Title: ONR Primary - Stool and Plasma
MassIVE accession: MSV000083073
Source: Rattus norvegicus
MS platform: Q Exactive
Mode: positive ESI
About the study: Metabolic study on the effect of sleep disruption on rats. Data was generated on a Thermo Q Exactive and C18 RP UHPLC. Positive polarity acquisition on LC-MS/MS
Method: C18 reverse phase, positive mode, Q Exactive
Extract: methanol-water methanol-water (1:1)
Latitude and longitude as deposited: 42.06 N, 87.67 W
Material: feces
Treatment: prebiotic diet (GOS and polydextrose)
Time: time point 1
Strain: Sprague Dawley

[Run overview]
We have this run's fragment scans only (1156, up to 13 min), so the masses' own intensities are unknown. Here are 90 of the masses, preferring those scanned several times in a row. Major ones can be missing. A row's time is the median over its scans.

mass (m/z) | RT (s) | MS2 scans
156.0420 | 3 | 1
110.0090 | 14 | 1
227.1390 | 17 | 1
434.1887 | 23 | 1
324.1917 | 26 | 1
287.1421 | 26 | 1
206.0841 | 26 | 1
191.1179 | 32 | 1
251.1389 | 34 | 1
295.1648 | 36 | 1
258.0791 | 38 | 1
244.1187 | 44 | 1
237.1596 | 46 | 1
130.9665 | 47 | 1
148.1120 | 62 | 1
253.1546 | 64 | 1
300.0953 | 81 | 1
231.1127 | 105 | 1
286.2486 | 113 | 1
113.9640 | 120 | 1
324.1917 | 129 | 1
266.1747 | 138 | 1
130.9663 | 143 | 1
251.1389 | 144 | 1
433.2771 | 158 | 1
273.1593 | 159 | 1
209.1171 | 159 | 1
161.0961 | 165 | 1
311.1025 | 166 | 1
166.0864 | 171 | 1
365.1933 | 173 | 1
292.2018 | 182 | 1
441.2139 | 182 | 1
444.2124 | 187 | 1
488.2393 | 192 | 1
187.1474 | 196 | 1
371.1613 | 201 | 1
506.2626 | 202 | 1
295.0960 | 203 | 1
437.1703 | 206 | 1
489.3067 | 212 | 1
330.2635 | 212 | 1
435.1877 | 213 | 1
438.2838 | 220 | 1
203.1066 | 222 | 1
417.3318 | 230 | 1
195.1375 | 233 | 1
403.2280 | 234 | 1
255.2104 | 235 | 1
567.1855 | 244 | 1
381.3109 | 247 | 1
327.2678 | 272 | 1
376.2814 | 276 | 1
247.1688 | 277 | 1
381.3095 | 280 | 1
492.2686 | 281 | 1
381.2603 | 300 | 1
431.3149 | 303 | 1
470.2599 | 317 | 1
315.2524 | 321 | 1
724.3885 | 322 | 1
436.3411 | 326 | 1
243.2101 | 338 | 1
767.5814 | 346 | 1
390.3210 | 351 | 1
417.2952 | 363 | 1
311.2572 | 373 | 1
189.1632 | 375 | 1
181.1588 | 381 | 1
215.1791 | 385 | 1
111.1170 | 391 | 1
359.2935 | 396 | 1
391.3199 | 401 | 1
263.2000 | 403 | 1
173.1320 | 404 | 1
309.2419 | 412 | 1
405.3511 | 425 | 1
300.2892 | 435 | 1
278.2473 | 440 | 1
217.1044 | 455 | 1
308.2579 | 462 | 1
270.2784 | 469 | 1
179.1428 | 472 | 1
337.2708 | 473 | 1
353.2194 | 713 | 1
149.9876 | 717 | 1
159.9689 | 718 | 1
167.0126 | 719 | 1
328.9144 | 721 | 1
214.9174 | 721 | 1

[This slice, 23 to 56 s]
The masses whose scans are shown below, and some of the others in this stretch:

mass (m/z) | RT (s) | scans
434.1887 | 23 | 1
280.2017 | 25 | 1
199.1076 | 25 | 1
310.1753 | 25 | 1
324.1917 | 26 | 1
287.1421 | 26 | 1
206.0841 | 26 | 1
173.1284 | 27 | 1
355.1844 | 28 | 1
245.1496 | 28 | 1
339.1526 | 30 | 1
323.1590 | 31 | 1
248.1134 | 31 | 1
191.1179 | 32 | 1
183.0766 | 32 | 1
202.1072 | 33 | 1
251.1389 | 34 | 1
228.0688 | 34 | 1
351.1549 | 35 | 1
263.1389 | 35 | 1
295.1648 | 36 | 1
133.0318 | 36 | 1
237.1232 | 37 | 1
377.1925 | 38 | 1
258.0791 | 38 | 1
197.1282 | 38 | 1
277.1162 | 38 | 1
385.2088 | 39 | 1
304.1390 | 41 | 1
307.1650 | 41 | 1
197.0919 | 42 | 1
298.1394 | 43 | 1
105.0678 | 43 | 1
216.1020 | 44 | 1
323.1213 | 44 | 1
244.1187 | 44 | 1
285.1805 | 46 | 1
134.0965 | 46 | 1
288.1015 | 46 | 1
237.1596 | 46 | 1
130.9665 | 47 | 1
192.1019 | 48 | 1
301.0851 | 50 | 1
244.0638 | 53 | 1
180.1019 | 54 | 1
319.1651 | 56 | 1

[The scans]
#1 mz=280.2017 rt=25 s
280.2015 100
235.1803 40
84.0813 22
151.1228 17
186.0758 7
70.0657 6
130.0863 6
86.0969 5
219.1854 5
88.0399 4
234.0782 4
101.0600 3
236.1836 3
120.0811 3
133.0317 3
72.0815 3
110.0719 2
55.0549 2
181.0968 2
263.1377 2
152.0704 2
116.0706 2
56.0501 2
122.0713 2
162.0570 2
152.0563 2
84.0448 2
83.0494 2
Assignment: Ion formula probably C15H26N3O2+.
Assigned peaks:
- 55.0549 C4H7+
- 56.0501 C3H6N+
- 70.0657 C4H8N+
- 72.0815 C4H10N+
- 84.0813 C5H10N+
- 86.0969 C5H12N+
- 88.0399 C3H6NO2+
- 101.0600 C5H9O2+
- 110.0719 C5H8N3+
- 116.0706 C5H10NO2+
- 120.0811 C8H10N+
- 122.0713 C6H8N3+
- 130.0863 C6H12NO2+
- 151.1228 C9H15N2+
- 152.0704 C8H10NO2+
- 181.0968 C9H13N2O2+
- 219.1854 C14H23N2+
- 235.1803 C14H23N2O+
- 280.2015 C15H26N3O2+ precursor

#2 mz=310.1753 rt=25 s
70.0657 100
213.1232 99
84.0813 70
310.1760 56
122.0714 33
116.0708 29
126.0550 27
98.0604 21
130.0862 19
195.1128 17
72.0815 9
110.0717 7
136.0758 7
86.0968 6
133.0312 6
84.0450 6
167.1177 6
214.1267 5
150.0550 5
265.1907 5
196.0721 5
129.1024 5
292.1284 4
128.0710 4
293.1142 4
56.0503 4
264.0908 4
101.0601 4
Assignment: Likely Pro-Pro-Pro, O=C(O)C1CCCN1C(=O)C1CCCN1C(=O)C1CCCN1 or a close isomer (C15H23N3O4, [M+H]+). Likely class: Polypeptides.
Assigned peaks:
- 56.0503 C3H6N+
- 70.0657 C4H8N+
- 72.0815 C4H10N+
- 84.0450 C4H6NO+
- 84.0813 C5H10N+
- 86.0968 C5H12N+
- 98.0604 C5H8NO+
- 101.0601 C5H9O2+
- 110.0717 C5H8N3+
- 116.0708 C5H10NO2+
- 122.0714 C6H8N3+
- 126.0550 C6H8NO2+
- 128.0710 C6H10NO2+
- 129.1024 C6H13N2O+
- 130.0862 C6H12NO2+
- 136.0758 C8H10NO+
- 150.0550 C8H8NO2+
- 167.1177 C9H15N2O+
- 195.1128 C10H15N2O2+
- 196.0721 C8H10N3O3+
- 213.1232 C10H17N2O3+
- 310.1760 C15H24N3O4+ precursor

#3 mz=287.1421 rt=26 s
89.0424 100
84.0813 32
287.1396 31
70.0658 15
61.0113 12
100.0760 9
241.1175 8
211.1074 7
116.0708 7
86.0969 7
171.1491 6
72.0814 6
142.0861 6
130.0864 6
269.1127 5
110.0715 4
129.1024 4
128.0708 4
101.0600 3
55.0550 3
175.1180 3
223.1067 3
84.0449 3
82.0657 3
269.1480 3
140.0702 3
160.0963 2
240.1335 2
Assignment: Tentative formulas, best first: C13H23N2O3S+, score 0.64. If right, neutral C13H22N2O3S, [M+H]+. If C13H23N2O3S+: assigned ions: 211.1074 C10H15N2O3+, 171.1491 C9H19N2O+, 142.0861 C7H12NO2+, 130.0864 C6H12NO2+, 129.1024 C6H13N2O+, 116.0708 C5H10NO2+, 100.0760 C5H10NO+, 89.0424 C4H9S+, 86.0969 C5H12N+, 84.0813 C5H10N+, 72.0814 C4H10N+, 70.0658 C4H8N+, 61.0113 C2H5S+.

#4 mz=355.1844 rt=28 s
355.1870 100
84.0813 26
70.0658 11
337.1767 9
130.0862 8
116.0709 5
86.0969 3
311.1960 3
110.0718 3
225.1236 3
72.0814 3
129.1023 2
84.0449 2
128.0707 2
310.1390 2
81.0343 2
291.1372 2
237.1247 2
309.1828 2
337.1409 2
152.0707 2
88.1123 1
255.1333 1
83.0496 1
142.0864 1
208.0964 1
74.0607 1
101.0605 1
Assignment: C17H27N2O6+; most likely C17H26N2O6 as [M+H]+. No structure assigned. Likely class: Carboxylic acids and derivatives.
Assigned peaks:
- 70.0658 C4H8N+
- 72.0814 C4H10N+
- 74.0607 C3H8NO+
- 81.0343 C5H5O+
- 83.0496 C5H7O+
- 84.0449 C4H6NO+
- 84.0813 C5H10N+
- 86.0969 C5H12N+
- 88.1123 C5H14N+
- 101.0605 C5H9O2+
- 116.0709 C5H10NO2+
- 128.0707 C6H10NO2+
- 129.1023 C6H13N2O+
- 130.0862 C6H12NO2+
- 142.0864 C7H12NO2+
- 152.0707 C8H10NO2+
- 208.0964 C11H14NO3+
- 225.1236 C11H17N2O3+
- 237.1247 C12H17N2O3+
- 255.1333 C12H19N2O4+
- 311.1960 C16H27N2O4+
- 337.1767 C17H25N2O5+
- 355.1870 C17H27N2O6+ precursor

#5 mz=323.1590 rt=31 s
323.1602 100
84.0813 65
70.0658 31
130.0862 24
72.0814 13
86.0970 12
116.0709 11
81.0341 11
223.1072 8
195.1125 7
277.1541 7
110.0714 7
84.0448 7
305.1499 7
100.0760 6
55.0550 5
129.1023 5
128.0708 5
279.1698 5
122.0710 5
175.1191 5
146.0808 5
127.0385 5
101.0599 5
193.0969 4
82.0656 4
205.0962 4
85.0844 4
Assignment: Neutral losses: H2O to 305.1499, CH2O2 to 277.1541. Tentative formulas, best first: C16H23N2O5+, score 0.81. If right, neutral C16H22N2O5, [M+H]+. If C16H23N2O5+: fragment formulas: 305.1499 C16H21N2O4+, 279.1698 C15H23N2O3+, 277.1541 C15H21N2O3+, 223.1072 C11H15N2O3+, 195.1125 C10H15N2O2+, 193.0969 C10H13N2O2+, 146.0808 C6H12NO3+, 130.0862 C6H12NO2+, 129.1023 C6H13N2O+, 128.0708 C6H10NO2+, 127.0385 C6H7O3+, 116.0709 C5H10NO2+, 101.0599 C5H9O2+, 100.0760 C5H10NO+, 86.0970 C5H12N+, 84.0813 C5H10N+, 84.0448 C4H6NO+, 82.0656 C5H8N+, 81.0341 C5H5O+, 72.0814 C4H10N+, 70.0658 C4H8N+, 55.0550 C4H7+.

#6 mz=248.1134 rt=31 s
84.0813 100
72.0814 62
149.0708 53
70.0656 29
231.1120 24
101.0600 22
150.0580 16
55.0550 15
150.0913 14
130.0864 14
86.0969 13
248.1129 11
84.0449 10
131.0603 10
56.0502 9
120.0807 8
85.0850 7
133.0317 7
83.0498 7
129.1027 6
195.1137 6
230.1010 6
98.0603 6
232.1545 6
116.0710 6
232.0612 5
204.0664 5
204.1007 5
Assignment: C10H18NO6+; most likely C10H17NO6 as [M+H]+. No structure assigned. This scan alone may not settle the call.
Assigned peaks:
- 55.0550 C4H7+
- 56.0502 C3H6N+
- 70.0656 C4H8N+
- 72.0814 C4H10N+
- 83.0498 C5H7O+
- 84.0449 C4H6NO+
- 84.0813 C5H10N+
- 86.0969 C5H12N+
- 98.0603 C5H8NO+
- 101.0600 C5H9O2+
- 116.0710 C5H10NO2+
- 120.0807 C8H10N+
- 130.0864 C6H12NO2+
- 150.0913 C9H12NO+
- 248.1129 C10H18NO6+ precursor

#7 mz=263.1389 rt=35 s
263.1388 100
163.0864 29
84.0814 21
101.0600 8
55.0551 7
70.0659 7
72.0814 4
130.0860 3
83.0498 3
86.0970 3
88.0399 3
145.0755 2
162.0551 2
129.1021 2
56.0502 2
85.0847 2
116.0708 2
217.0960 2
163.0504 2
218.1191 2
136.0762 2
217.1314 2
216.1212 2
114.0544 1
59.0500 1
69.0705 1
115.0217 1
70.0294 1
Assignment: Ion formula C14H19N2O3+; adduct and structure open. This scan alone may not settle the call.
Assigned peaks:
- 55.0551 C4H7+
- 56.0502 C3H6N+
- 59.0500 C3H7O+
- 69.0705 C5H9+
- 70.0294 C3H4NO+
- 70.0659 C4H8N+
- 72.0814 C4H10N+
- 83.0498 C5H7O+
- 84.0814 C5H10N+
- 86.0970 C5H12N+
- 88.0399 C3H6NO2+
- 101.0600 C5H9O2+
- 114.0544 C5H8NO2+
- 116.0708 C5H10NO2+
- 129.1021 C6H13N2O+
- 130.0860 C6H12NO2+
- 136.0762 C8H10NO+
- 145.0755 C9H9N2+
- 162.0551 C9H8NO2+
- 163.0504 C8H7N2O2+
- 163.0864 C9H11N2O+
- 263.1388 C14H19N2O3+ precursor

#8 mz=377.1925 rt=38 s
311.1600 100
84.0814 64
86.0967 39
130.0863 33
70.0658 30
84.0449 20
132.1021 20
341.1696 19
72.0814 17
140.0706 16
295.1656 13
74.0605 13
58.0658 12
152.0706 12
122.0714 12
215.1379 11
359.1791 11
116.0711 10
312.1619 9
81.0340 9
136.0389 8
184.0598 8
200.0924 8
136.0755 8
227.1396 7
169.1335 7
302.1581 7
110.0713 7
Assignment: Ion formula probably C16H29N2O8+. This scan alone may not settle the call.
Assigned peaks:
- 58.0658 C3H8N+
- 70.0658 C4H8N+
- 72.0814 C4H10N+
- 74.0605 C3H8NO+
- 81.0340 C5H5O+
- 84.0449 C4H6NO+
- 84.0814 C5H10N+
- 86.0967 C5H12N+
- 116.0711 C5H10NO2+
- 130.0863 C6H12NO2+
- 132.1021 C6H14NO2+
- 136.0389 C7H6NO2+
- 136.0755 C8H10NO+
- 140.0706 C7H10NO2+
- 152.0706 C8H10NO2+
- 169.1335 C9H17N2O+
- 184.0598 C8H10NO4+
- 200.0924 C9H14NO4+
- 227.1396 C11H19N2O3+
- 295.1656 C15H23N2O4+
- 311.1600 C15H23N2O5+

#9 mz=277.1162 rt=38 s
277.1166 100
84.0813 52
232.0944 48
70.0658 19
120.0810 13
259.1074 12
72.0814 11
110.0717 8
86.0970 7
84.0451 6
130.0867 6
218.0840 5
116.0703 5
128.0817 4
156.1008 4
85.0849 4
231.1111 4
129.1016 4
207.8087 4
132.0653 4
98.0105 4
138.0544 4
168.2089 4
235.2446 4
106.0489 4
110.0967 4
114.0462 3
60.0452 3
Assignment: C12H18N2NaO4+; most likely C12H18N2O4 as [M+Na]+. No structure assigned. Likely class: Carboxylic acids and derivatives. This scan alone may not settle the call.
Assigned peaks:
- 60.0452 C2H6NO+
- 70.0658 C4H8N+
- 72.0814 C4H10N+
- 84.0451 C4H6NO+
- 84.0813 C5H10N+
- 86.0970 C5H12N+
- 110.0967 C7H12N+
- 116.0703 C5H10NO2+
- 120.0810 C8H10N+
- 129.1016 C6H13N2O+
- 130.0867 C6H12NO2+
- 132.0653 C5H10NO3+
- 138.0544 C7H8NO2+
- 231.1111 C11H16N2NaO2+
- 232.0944 C11H15NNaO3+
- 277.1166 C12H18N2NaO4+ precursor

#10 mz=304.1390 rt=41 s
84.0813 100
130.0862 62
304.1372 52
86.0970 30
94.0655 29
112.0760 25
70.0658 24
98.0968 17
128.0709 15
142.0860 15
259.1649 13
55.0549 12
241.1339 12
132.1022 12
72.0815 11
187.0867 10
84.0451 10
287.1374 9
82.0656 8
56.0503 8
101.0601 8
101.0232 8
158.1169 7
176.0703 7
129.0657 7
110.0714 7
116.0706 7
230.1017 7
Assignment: Neutral losses: C6H10O5 to 142.0860. Tentative formulas, best first: C13H22NO7+, score 0.82. If C13H22NO7+: peaks explained: 230.1017 C10H16NO5+, 176.0703 C10H10NO2+, 158.1169 C8H16NO2+, 101.0601 C5H9O2+, 101.0232 C4H5O3+, 55.0549 C4H7+.

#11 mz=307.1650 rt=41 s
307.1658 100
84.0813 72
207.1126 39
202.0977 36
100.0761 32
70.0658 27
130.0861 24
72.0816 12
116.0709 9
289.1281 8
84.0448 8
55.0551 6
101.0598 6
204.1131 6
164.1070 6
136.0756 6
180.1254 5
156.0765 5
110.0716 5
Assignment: Ion formula probably C16H23N2O4+. This scan alone may not settle the call.
Assigned peaks:
- 55.0551 C4H7+
- 70.0658 C4H8N+
- 72.0816 C4H10N+
- 84.0448 C4H6NO+
- 84.0813 C5H10N+
- 100.0761 C5H10NO+
- 101.0598 C5H9O2+
- 116.0709 C5H10NO2+
- 130.0861 C6H12NO2+
- 136.0756 C8H10NO+
- 164.1070 C10H14NO+
- 207.1126 C11H15N2O2+
- 307.1658 C16H23N2O4+ precursor

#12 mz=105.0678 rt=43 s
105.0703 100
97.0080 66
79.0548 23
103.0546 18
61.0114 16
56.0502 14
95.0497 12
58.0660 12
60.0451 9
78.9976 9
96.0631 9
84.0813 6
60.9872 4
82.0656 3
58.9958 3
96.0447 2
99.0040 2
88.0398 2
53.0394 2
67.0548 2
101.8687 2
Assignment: By mass alone: 60.0451 C2H6NO+, 56.0502 C3H6N+.

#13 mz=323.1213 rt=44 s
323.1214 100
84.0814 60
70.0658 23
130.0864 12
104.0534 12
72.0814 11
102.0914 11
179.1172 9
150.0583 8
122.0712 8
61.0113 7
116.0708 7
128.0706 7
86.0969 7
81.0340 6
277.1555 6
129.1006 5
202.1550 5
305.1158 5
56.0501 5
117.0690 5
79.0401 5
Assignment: Ion formula probably C13H20N2NaO6+. Another ion of the same compound would help confirm this.
Assigned peaks:
- 56.0501 C3H6N+
- 70.0658 C4H8N+
- 72.0814 C4H10N+
- 79.0401 C2H7O3+
- 81.0340 C5H5O+
- 84.0814 C5H10N+
- 86.0969 C5H12N+
- 102.0914 C5H12NO+
- 116.0708 C5H10NO2+
- 128.0706 C6H10NO2+
- 130.0864 C6H12NO2+
- 179.1172 C10H15N2O+
- 323.1214 C13H20N2NaO6+ precursor

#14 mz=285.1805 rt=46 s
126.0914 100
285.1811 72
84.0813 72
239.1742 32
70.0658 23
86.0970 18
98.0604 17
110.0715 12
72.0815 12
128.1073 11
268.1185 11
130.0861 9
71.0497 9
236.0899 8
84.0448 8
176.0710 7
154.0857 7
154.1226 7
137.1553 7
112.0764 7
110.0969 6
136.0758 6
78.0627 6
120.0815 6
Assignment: C14H25N2O4+; most likely C14H24N2O4 as [M+H]+. No structure assigned. Likely class: Carboxylic acids and derivatives.
Assigned peaks:
- 70.0658 C4H8N+
- 71.0497 C4H7O+
- 72.0815 C4H10N+
- 84.0448 C4H6NO+
- 84.0813 C5H10N+
- 86.0970 C5H12N+
- 98.0604 C5H8NO+
- 110.0969 C7H12N+
- 112.0764 C6H10NO+
- 120.0815 C8H10N+
- 126.0914 C7H12NO+
- 128.1073 C7H14NO+
- 130.0861 C6H12NO2+
- 136.0758 C8H10NO+
- 154.0857 C8H12NO2+
- 154.1226 C9H16NO+
- 285.1811 C14H25N2O4+ precursor
Chance of each structure for C14H24N2O4 [M+H]+:
- 0.15 CCC(C)C(NC(=O)C1CCCN(C(C)=O)C1)C(=O)O
- 0.85 something else

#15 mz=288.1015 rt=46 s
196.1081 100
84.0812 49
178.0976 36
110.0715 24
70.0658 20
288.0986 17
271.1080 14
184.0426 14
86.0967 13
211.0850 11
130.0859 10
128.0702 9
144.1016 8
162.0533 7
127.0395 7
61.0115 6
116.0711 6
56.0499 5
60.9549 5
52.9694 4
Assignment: By mass alone: 127.0395 C6H7O3+, 116.0711 C5H10NO2+, 110.0715 C5H8N3+, 86.0967 C5H12N+, 84.0812 C5H10N+, 70.0658 C4H8N+, 56.0499 C3H6N+. Possible markers: 110.0715 (histidine immonium), 84.0812 (lysine or pipecolate immonium), 70.0658 (proline immonium). Tentative formulas, best first: C11H18N3O4S+, score 0.09.

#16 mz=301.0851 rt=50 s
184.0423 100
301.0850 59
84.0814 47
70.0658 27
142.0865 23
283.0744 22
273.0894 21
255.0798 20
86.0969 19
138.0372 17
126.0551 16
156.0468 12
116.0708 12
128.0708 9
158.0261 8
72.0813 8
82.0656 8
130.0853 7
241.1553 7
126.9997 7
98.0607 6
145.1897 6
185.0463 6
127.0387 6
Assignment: C12H17N2O5S+; most likely C12H16N2O5S as [M+H]+. No structure assigned.
Assigned peaks:
- 70.0658 C4H8N+
- 72.0813 C4H10N+
- 82.0656 C5H8N+
- 84.0814 C5H10N+
- 86.0969 C5H12N+
- 98.0607 C5H8NO+
- 116.0708 C5H10NO2+
- 126.0551 C6H8NO2+
- 127.0387 C6H7O3+
- 128.0708 C6H10NO2+
- 138.0372 C7H8NS+
- 142.0865 C7H12NO2+
- 184.0423 C8H10NO2S+
- 255.0798 C11H15N2O3S+
- 283.0744 C12H15N2O4S+
- 301.0850 C12H17N2O5S+ precursor

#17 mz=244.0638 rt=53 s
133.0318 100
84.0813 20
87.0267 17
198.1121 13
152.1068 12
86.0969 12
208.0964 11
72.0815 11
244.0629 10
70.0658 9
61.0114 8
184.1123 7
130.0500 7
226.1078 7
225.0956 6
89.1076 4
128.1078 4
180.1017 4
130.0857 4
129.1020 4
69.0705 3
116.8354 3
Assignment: Tentative formulas, best first: C10H14NO4S+, score 0.59. If right, neutral C10H13NO4S, [M+H]+. If C10H14NO4S+: fragment formulas: 180.1017 C10H14NO2+, 152.1068 C9H14NO+, 133.0318 C5H9O2S+, 130.0857 C6H12NO2+, 130.0500 C5H8NO3+, 128.1078 C7H14NO+, 87.0267 C4H7S+, 84.0813 C5H10N+, 72.0815 C4H10N+, 70.0658 C4H8N+, 61.0114 C2H5S+.

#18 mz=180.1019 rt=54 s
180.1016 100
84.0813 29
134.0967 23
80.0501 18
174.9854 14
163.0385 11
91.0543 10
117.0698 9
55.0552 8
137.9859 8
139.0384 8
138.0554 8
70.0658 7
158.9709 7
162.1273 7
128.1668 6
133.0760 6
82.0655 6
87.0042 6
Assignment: C10H14NO2+; most likely C10H13NO2 as [M+H]+. No structure assigned.
Assigned peaks:
- 55.0552 C4H7+
- 70.0658 C4H8N+
- 80.0501 C5H6N+
- 82.0655 C5H8N+
- 84.0813 C5H10N+
- 91.0543 C7H7+
- 117.0698 C9H9+
- 134.0967 C9H12N+
- 138.0554 C7H8NO2+
- 180.1016 C10H14NO2+ precursor
Chance of each structure for C10H13NO2 [M+H]+:
- 0.17 CC(N)(Cc1ccccc1)C(=O)O
- 0.07 Homophenylalanine, NC(CCc1ccccc1)C(=O)O
- 0.05 furan-3-yl(piperidin-2-yl)methanone, O=C(c1ccoc1)C1CCCCN1
- 0.04 fusaric acid, CCCCc1ccc(C(=O)O)nc1
- 0.67 something else

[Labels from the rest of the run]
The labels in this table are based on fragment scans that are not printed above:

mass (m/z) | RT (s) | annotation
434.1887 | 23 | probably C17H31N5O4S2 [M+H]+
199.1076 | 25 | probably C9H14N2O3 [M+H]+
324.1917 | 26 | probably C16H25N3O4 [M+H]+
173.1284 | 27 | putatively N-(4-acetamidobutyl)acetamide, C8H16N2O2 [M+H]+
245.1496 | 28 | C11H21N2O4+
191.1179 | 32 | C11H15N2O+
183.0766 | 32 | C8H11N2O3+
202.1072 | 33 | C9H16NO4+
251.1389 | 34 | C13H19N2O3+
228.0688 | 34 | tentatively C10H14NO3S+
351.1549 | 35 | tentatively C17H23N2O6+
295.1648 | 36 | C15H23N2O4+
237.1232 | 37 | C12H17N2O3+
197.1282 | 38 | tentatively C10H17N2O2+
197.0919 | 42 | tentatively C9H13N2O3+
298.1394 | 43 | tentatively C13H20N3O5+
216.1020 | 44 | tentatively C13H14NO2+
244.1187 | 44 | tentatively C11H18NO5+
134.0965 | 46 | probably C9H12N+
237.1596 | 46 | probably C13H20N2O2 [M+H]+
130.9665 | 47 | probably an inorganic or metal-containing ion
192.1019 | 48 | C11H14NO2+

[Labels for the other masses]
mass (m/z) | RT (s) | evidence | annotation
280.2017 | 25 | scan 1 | tentatively C15H26N3O2+
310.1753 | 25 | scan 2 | likely Pro-Pro-Pro or an isomer, C15H23N3O4 [M+H]+
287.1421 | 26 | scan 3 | unknown
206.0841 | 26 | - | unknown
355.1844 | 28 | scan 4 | probably C17H26N2O6 [M+H]+
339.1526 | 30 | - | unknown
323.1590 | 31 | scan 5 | unknown
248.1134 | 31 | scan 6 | probably C10H17NO6 [M+H]+
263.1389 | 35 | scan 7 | probably C14H19N2O3+
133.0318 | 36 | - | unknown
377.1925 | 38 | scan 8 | tentatively C16H29N2O8+
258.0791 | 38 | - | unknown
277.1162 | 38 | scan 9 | probably C12H18N2O4 [M+Na]+
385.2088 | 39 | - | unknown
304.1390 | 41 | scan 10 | unknown
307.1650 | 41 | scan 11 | tentatively C16H23N2O4+
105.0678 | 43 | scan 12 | unknown
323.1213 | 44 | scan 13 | tentatively C13H20N2NaO6+
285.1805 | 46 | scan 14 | probably C14H24N2O4 [M+H]+
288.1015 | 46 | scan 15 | unknown
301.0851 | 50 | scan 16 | probably C12H16N2O5S [M+H]+
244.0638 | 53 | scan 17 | unknown
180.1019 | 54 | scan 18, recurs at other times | probably C10H13NO2 [M+H]+ (perhaps background, or a peak's tail)
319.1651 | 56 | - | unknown